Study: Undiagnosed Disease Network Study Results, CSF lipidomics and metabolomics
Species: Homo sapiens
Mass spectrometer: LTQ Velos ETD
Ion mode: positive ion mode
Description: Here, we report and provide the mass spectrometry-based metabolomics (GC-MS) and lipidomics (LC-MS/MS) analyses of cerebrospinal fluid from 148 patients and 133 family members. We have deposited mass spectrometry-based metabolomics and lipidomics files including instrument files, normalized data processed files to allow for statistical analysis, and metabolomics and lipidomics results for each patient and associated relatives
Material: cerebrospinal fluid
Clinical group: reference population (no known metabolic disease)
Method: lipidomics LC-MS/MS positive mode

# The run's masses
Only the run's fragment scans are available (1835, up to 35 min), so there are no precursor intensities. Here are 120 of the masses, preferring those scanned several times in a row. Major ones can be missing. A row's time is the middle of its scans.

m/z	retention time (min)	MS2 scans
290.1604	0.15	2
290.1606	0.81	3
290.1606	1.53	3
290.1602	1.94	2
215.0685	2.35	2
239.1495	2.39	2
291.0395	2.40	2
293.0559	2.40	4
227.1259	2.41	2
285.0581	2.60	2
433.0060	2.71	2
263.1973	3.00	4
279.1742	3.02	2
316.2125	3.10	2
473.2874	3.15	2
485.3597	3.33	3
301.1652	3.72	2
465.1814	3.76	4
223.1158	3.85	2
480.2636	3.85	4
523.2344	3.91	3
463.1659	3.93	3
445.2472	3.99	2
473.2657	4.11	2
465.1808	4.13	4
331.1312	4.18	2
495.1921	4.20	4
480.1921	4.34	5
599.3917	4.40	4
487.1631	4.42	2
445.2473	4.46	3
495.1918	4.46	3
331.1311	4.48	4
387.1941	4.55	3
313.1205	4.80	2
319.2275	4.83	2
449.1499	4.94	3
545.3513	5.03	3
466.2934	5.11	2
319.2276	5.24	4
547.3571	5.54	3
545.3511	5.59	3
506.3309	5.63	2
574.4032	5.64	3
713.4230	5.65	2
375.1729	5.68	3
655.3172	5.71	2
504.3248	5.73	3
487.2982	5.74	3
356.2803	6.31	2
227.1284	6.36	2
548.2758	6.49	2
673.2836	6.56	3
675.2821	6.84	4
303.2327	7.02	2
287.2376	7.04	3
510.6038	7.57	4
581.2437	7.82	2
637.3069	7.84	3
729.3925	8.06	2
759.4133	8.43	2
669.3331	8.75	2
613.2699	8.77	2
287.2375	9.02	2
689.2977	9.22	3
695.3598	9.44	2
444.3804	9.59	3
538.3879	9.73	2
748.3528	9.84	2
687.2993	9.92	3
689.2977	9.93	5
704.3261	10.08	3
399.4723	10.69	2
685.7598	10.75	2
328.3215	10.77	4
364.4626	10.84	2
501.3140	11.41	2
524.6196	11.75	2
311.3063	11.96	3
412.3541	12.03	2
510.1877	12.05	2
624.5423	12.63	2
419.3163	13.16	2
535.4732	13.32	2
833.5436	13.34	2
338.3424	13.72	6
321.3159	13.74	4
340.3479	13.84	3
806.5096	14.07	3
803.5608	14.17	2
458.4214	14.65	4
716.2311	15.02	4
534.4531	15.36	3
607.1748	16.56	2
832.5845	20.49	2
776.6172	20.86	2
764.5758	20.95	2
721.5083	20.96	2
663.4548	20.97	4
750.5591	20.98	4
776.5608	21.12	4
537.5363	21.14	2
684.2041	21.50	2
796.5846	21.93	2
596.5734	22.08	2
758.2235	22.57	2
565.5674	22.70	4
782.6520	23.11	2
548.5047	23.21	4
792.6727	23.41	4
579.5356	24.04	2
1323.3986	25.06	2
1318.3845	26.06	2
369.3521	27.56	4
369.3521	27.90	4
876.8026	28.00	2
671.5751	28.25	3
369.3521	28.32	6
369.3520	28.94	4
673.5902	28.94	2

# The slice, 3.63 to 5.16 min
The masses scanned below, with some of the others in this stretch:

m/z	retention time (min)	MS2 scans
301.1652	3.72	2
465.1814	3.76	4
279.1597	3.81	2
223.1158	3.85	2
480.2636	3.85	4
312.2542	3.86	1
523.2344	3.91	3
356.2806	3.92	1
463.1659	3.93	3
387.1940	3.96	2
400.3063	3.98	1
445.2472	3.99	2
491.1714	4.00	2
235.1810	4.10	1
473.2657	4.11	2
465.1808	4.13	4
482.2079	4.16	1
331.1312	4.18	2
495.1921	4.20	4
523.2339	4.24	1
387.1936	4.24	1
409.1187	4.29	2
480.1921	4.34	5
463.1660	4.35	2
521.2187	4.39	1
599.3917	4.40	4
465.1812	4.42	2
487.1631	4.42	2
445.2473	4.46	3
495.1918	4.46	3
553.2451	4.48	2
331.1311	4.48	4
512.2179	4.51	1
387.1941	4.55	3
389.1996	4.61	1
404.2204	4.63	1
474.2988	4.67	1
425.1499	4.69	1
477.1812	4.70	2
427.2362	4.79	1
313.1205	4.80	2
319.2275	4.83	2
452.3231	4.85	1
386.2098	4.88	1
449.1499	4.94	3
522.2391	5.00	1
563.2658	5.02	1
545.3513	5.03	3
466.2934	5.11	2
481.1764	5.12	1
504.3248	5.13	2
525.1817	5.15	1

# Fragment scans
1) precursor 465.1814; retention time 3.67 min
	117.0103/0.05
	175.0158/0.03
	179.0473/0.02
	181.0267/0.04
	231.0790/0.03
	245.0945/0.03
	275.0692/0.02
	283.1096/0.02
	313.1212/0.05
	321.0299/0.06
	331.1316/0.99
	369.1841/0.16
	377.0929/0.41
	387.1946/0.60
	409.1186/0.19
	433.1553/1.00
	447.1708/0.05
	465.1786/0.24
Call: Neutral losses: CH4O to 433.1553, C4H8 to 409.1186. Formula candidates: C21H29N4O6S+, score 0.12; C27H30O5P+, score 0.09.

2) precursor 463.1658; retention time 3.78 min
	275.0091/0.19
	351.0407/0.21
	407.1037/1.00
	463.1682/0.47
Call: Neutral losses: C4H8 to 407.1037. Formula candidates: C21H27N4O6S+, score 0.10.

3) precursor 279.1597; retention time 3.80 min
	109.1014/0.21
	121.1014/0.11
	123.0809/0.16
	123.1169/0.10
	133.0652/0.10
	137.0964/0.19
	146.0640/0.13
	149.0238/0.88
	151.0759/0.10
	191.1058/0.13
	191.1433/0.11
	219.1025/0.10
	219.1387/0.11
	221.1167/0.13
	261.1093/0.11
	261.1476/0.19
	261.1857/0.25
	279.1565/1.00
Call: C16H23O4+; most likely C16H22O4 as [M+H]+. No structure assigned.
Candidates for C16H22O4 [M+H]+, with the chance of each:
- Dibutyl phthalate, CCCCOC(=O)c1ccccc1C(=O)OCCCC 0.16
- Diisobutyl phthalate, CC(C)COC(=O)c1ccccc1C(=O)OCC(C)C 0.03
- none of these 0.81
Peak assignments:
- 109.1014 C8H13+
- 121.1014 C9H13+
- 123.0809 C8H11O+
- 123.1169 C9H15+
- 133.0652 C9H9O+
- 137.0964 C9H13O+
- 149.0238 C8H5O3+
- 151.0759 C9H11O2+
- 191.1058 C12H15O2+
- 191.1433 C13H19O+
- 219.1025 C13H15O3+
- 219.1387 C14H19O2+
- 221.1167 C13H17O3+
- 261.1476 C16H21O3+
- 279.1565 C16H23O4+ precursor

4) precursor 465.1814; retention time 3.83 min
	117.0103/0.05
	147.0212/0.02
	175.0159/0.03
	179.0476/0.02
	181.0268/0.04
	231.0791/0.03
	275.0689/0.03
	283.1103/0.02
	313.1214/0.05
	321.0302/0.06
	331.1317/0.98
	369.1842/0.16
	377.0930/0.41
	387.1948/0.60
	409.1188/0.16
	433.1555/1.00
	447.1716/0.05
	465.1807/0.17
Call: Neutral losses: CH4O to 433.1555, C4H8 to 409.1188. Formula candidates: C21H29N4O6S+, score 0.12; C27H30O5P+, score 0.10.

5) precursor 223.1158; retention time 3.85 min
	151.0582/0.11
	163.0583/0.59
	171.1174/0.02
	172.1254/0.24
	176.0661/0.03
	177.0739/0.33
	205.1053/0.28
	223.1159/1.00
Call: C13H19OS+; most likely C13H18OS as [M+H]+. No structure assigned.
Peak assignments:
- 151.0582 C9H11S+
- 163.0583 C10H11S+
- 177.0739 C11H13S+
- 205.1053 C13H17S+
- 223.1159 C13H19OS+ precursor

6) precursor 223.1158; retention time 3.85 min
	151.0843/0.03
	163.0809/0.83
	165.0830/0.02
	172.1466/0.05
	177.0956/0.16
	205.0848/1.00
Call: Composition C13H19OS+; not identified further. This scan alone may not settle the call. Some main peaks are unassigned, so the spectrum may be mixed.

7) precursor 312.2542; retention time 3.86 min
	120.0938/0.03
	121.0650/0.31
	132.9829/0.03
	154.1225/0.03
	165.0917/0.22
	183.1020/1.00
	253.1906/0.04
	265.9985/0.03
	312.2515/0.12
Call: Tentatively NP-40, CC(C)(C)CC(C)(C)c1ccc(OCCOCCO)cc1 or a related isomer (C18H30O3, [M+NH4]+).
Candidates for C18H30O3 [M+NH4]+, with the chance of each:
- NP-40, CC(C)(C)CC(C)(C)c1ccc(OCCOCCO)cc1 0.44
- none of these 0.56
Peak assignments:
- 121.0650 C8H9O+
- 165.0917 C10H13O2+
- 183.1020 C10H15O3+
- 312.2515 C18H34NO3+ precursor

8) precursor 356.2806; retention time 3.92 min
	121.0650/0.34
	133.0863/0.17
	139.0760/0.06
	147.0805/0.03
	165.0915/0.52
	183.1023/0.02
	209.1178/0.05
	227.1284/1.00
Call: Tentatively CC(C)(C)CC(C)(C)c1ccc(OCCOCCOCCO)cc1 or a related isomer (C20H34O4, [M+NH4]+).
Candidates for C20H34O4 [M+NH4]+, with the chance of each:
- CC(C)(C)CC(C)(C)c1ccc(OCCOCCOCCO)cc1 0.38
- CCCCCC(C)(C)c1ccc(OCCOCCOCCO)cc1 0.06
- none of these 0.56
Peak assignments:
- 121.0650 C8H9O+
- 139.0760 C8H11O2+
- 165.0915 C10H13O2+
- 227.1284 C12H19O4+

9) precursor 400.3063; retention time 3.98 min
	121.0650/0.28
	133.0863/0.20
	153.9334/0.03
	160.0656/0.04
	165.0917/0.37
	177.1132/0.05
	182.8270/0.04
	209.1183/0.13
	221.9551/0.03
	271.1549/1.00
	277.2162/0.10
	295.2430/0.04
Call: Tentatively Triton X-45(n=4), CC(C)(C)CC(C)(C)c1ccc(OCCOCCOCCOCCO)cc1 or a related isomer (C22H38O5, [M+NH4]+).
Candidates for C22H38O5 [M+NH4]+, with the chance of each:
- Triton X-45(n=4), CC(C)(C)CC(C)(C)c1ccc(OCCOCCOCCOCCO)cc1 0.43
- CCCCCC(C)(C)c1ccc(OCCOCCOCCOCCO)cc1 0.04
- none of these 0.53
Peak assignments:
- 121.0650 C8H9O+
- 165.0917 C10H13O2+
- 209.1183 C12H17O3+
- 271.1549 C14H23O5+

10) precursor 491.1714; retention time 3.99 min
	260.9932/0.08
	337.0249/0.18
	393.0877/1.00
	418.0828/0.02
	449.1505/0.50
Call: No confident match or formula.

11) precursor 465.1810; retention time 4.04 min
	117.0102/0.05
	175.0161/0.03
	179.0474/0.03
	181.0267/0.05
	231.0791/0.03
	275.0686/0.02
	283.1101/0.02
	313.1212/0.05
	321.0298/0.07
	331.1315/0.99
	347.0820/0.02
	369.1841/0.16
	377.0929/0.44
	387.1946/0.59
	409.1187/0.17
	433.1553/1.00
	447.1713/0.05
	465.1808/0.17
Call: Neutral losses: CH4O to 433.1553, C4H8 to 409.1187.

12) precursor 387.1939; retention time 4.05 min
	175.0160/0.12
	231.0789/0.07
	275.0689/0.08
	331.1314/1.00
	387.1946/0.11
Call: Neutral losses: C4H8 to 331.1314. Formula candidates: C19H32O6P+, score 0.26; C18H31N2O5S+, score 0.13. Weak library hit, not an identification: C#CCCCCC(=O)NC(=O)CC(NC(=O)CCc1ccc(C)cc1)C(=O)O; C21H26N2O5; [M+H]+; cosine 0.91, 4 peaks.

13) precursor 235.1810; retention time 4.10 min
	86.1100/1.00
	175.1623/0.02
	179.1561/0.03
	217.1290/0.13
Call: Best ion formula, uncertain: C14H23N2O+. This scan alone may not settle the call.

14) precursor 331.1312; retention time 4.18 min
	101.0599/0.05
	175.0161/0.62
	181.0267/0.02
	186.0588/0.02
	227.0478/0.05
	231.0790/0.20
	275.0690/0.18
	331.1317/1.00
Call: Best ion formula, uncertain: C15H24O6P+.
Candidates for C15H23O6P [M+H]+, with the chance of each:
- CCCCOP(=O)(OCC1(CO)COC1)Oc1ccccc1 (in silico) 0.15
- none of these 0.85
Peak assignments:
- 101.0599 C5H9O2+
- 175.0161 C6H8O4P+
- 227.0478 C10H12O4P+
- 231.0790 C10H16O4P+
- 275.0690 C11H16O6P+
- 331.1317 C15H24O6P+ precursor

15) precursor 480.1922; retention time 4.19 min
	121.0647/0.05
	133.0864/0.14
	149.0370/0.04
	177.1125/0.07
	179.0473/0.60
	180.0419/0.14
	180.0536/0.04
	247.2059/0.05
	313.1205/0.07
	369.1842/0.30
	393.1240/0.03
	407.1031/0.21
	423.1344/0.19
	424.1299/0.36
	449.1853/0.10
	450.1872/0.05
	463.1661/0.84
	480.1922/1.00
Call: Neutral losses: NH3 to 463.1661, C4H8 to 424.1299. Formula candidates: C29H26N3O4+, score 0.42.

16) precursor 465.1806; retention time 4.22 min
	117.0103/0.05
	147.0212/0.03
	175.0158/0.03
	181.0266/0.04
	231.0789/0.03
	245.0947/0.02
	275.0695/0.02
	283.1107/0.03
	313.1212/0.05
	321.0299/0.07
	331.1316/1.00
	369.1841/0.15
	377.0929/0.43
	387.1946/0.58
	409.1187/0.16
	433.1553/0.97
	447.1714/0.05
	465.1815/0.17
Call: Neutral losses: CH4O to 433.1553, C4H8 to 409.1187. Formula candidates: C21H29N4O6S+, score 0.18.

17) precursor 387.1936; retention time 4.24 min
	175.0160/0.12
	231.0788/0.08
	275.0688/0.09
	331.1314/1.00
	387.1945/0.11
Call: Neutral losses: C4H8 to 331.1314. Formula candidates: C19H32O6P+, score 0.31. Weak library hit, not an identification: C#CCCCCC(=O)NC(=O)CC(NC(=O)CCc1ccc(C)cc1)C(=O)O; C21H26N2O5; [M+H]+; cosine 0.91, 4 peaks.

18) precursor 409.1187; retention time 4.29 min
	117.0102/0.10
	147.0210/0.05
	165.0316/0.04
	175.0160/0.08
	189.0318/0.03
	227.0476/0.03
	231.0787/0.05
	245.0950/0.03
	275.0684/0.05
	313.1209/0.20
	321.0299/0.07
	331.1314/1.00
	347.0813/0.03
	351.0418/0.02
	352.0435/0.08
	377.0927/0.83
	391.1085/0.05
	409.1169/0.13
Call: Reads as metal adduct ion.

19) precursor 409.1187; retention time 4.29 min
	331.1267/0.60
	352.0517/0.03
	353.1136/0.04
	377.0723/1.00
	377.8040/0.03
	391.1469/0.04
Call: Reads as metal adduct ion. This scan alone may not settle the call.

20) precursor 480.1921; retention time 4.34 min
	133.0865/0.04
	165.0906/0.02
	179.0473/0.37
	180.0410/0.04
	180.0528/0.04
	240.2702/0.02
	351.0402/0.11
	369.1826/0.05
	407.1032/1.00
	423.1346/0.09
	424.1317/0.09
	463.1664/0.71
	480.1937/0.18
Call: Neutral losses: NH3 to 463.1664. Formula candidates: C29H26N3O4+, score 0.50; C24H31N3NaO4S+, score 0.27. Under C29H26N3O4+: assigned product ions: 463.1664 C29H23N2O4+, 424.1317 C25H18N3O4+, 423.1346 C26H19N2O4+, 407.1032 C25H15N2O4+, 369.1826 C26H25O2+.

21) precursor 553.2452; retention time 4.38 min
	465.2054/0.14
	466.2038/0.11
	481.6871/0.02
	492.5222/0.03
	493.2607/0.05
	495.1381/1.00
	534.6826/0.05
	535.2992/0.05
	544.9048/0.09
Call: Best ion formula, uncertain: C29H38NaO9+. This scan alone may not settle the call. Some main peaks are unassigned, so the spectrum may be mixed.

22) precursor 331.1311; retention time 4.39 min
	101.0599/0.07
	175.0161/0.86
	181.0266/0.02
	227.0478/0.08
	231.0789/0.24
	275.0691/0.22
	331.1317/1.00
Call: Best ion formula, uncertain: C15H24O6P+.
Candidates for C15H23O6P [M+H]+, with the chance of each:
- CCCCOP(=O)(OCC1(CO)COC1)Oc1ccccc1 (in silico) 0.15
- none of these 0.85
Peak assignments:
- 101.0599 C5H9O2+
- 175.0161 C6H8O4P+
- 227.0478 C10H12O4P+
- 231.0789 C10H16O4P+
- 275.0691 C11H16O6P+
- 331.1317 C15H24O6P+ precursor

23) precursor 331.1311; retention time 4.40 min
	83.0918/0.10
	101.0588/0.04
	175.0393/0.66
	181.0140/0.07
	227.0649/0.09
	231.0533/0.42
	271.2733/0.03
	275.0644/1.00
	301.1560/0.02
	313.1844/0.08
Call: Formula candidates: C17H19N2O5+, score 0.10.

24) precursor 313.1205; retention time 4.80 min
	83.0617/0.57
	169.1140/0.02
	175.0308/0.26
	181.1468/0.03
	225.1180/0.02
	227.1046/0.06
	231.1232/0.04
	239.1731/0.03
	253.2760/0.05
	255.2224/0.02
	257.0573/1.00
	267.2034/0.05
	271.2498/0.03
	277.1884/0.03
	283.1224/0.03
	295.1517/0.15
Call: Neutral losses: C4H8 to 257.0573. Fragments with one fitting formula: 83.0617 C4H7N2+.

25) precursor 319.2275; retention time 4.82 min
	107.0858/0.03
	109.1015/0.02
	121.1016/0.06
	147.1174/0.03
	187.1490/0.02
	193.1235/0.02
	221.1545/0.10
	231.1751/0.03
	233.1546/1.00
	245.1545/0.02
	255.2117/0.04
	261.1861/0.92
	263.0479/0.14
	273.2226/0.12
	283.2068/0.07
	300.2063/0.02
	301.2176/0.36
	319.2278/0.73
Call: Composition C20H31O3+; not identified further.
Peak assignments:
- 121.1016 C9H13+
- 221.1545 C14H21O2+
- 233.1546 C15H21O2+
- 261.1861 C17H25O2+
- 273.2226 C19H29O+
- 283.2068 C20H27O+
- 301.2176 C20H29O2+
- 319.2278 C20H31O3+ precursor

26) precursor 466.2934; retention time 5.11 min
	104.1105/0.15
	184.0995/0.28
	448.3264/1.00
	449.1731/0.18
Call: Best ion formula, uncertain: C22H45NO7P+. This scan alone may not settle the call. Some main peaks are unassigned, so the spectrum may be mixed.

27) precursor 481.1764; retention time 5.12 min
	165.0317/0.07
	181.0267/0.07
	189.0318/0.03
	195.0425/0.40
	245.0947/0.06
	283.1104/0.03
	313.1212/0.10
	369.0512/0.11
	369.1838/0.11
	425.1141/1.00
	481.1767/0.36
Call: Neutral losses: C4H8 to 425.1141. Formula candidates: C27H30O6P+, score 0.08.

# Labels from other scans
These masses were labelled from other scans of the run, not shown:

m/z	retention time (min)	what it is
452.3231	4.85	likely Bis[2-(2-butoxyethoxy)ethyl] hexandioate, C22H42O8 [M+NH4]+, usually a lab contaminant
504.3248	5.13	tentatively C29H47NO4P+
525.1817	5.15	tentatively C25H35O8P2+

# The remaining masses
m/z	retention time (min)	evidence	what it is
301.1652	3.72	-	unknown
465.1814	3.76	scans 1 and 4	unknown
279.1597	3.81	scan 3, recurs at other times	probably C16H22O4 [M+H]+ (perhaps background, or a peak's tail)
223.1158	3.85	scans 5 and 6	probably C13H18OS [M+H]+
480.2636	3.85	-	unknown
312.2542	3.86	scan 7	tentatively NP-40 or an isomer, C18H30O3 [M+NH4]+, usually a lab contaminant
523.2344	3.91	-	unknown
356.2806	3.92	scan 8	tentatively CC(C)(C)CC(C)(C)c1ccc(OCCOCCOCCO)cc1 or an isomer, C20H34O4 [M+NH4]+, usually a lab contaminant
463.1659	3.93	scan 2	unknown
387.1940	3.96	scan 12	unknown
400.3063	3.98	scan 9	tentatively Triton X-45(n=4) or an isomer, C22H38O5 [M+NH4]+, usually a lab contaminant
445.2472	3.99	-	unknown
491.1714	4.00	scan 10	unknown
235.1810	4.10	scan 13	tentatively C14H23N2O+
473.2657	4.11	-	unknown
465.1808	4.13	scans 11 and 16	unknown
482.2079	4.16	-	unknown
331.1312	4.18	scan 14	tentatively C15H24O6P+
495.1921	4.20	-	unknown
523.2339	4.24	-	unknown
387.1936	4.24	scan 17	unknown
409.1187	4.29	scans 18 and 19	probably a metal adduct ion
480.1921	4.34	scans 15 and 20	unknown
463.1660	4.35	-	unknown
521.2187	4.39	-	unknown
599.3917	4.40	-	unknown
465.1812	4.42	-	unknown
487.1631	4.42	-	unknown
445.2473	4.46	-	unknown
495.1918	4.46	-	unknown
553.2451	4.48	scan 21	tentatively C29H38NaO9+ (the spectrum may be mixed)
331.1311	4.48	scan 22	tentatively C15H24O6P+
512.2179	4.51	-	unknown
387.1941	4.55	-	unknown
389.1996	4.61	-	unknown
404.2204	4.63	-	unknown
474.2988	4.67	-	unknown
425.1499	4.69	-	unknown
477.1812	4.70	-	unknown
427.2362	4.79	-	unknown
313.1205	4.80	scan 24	unknown
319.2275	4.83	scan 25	C20H31O3+
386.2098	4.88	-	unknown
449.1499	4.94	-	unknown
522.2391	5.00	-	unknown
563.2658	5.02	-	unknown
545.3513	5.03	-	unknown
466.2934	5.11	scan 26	tentatively C22H45NO7P+ (the spectrum may be mixed)
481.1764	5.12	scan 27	unknown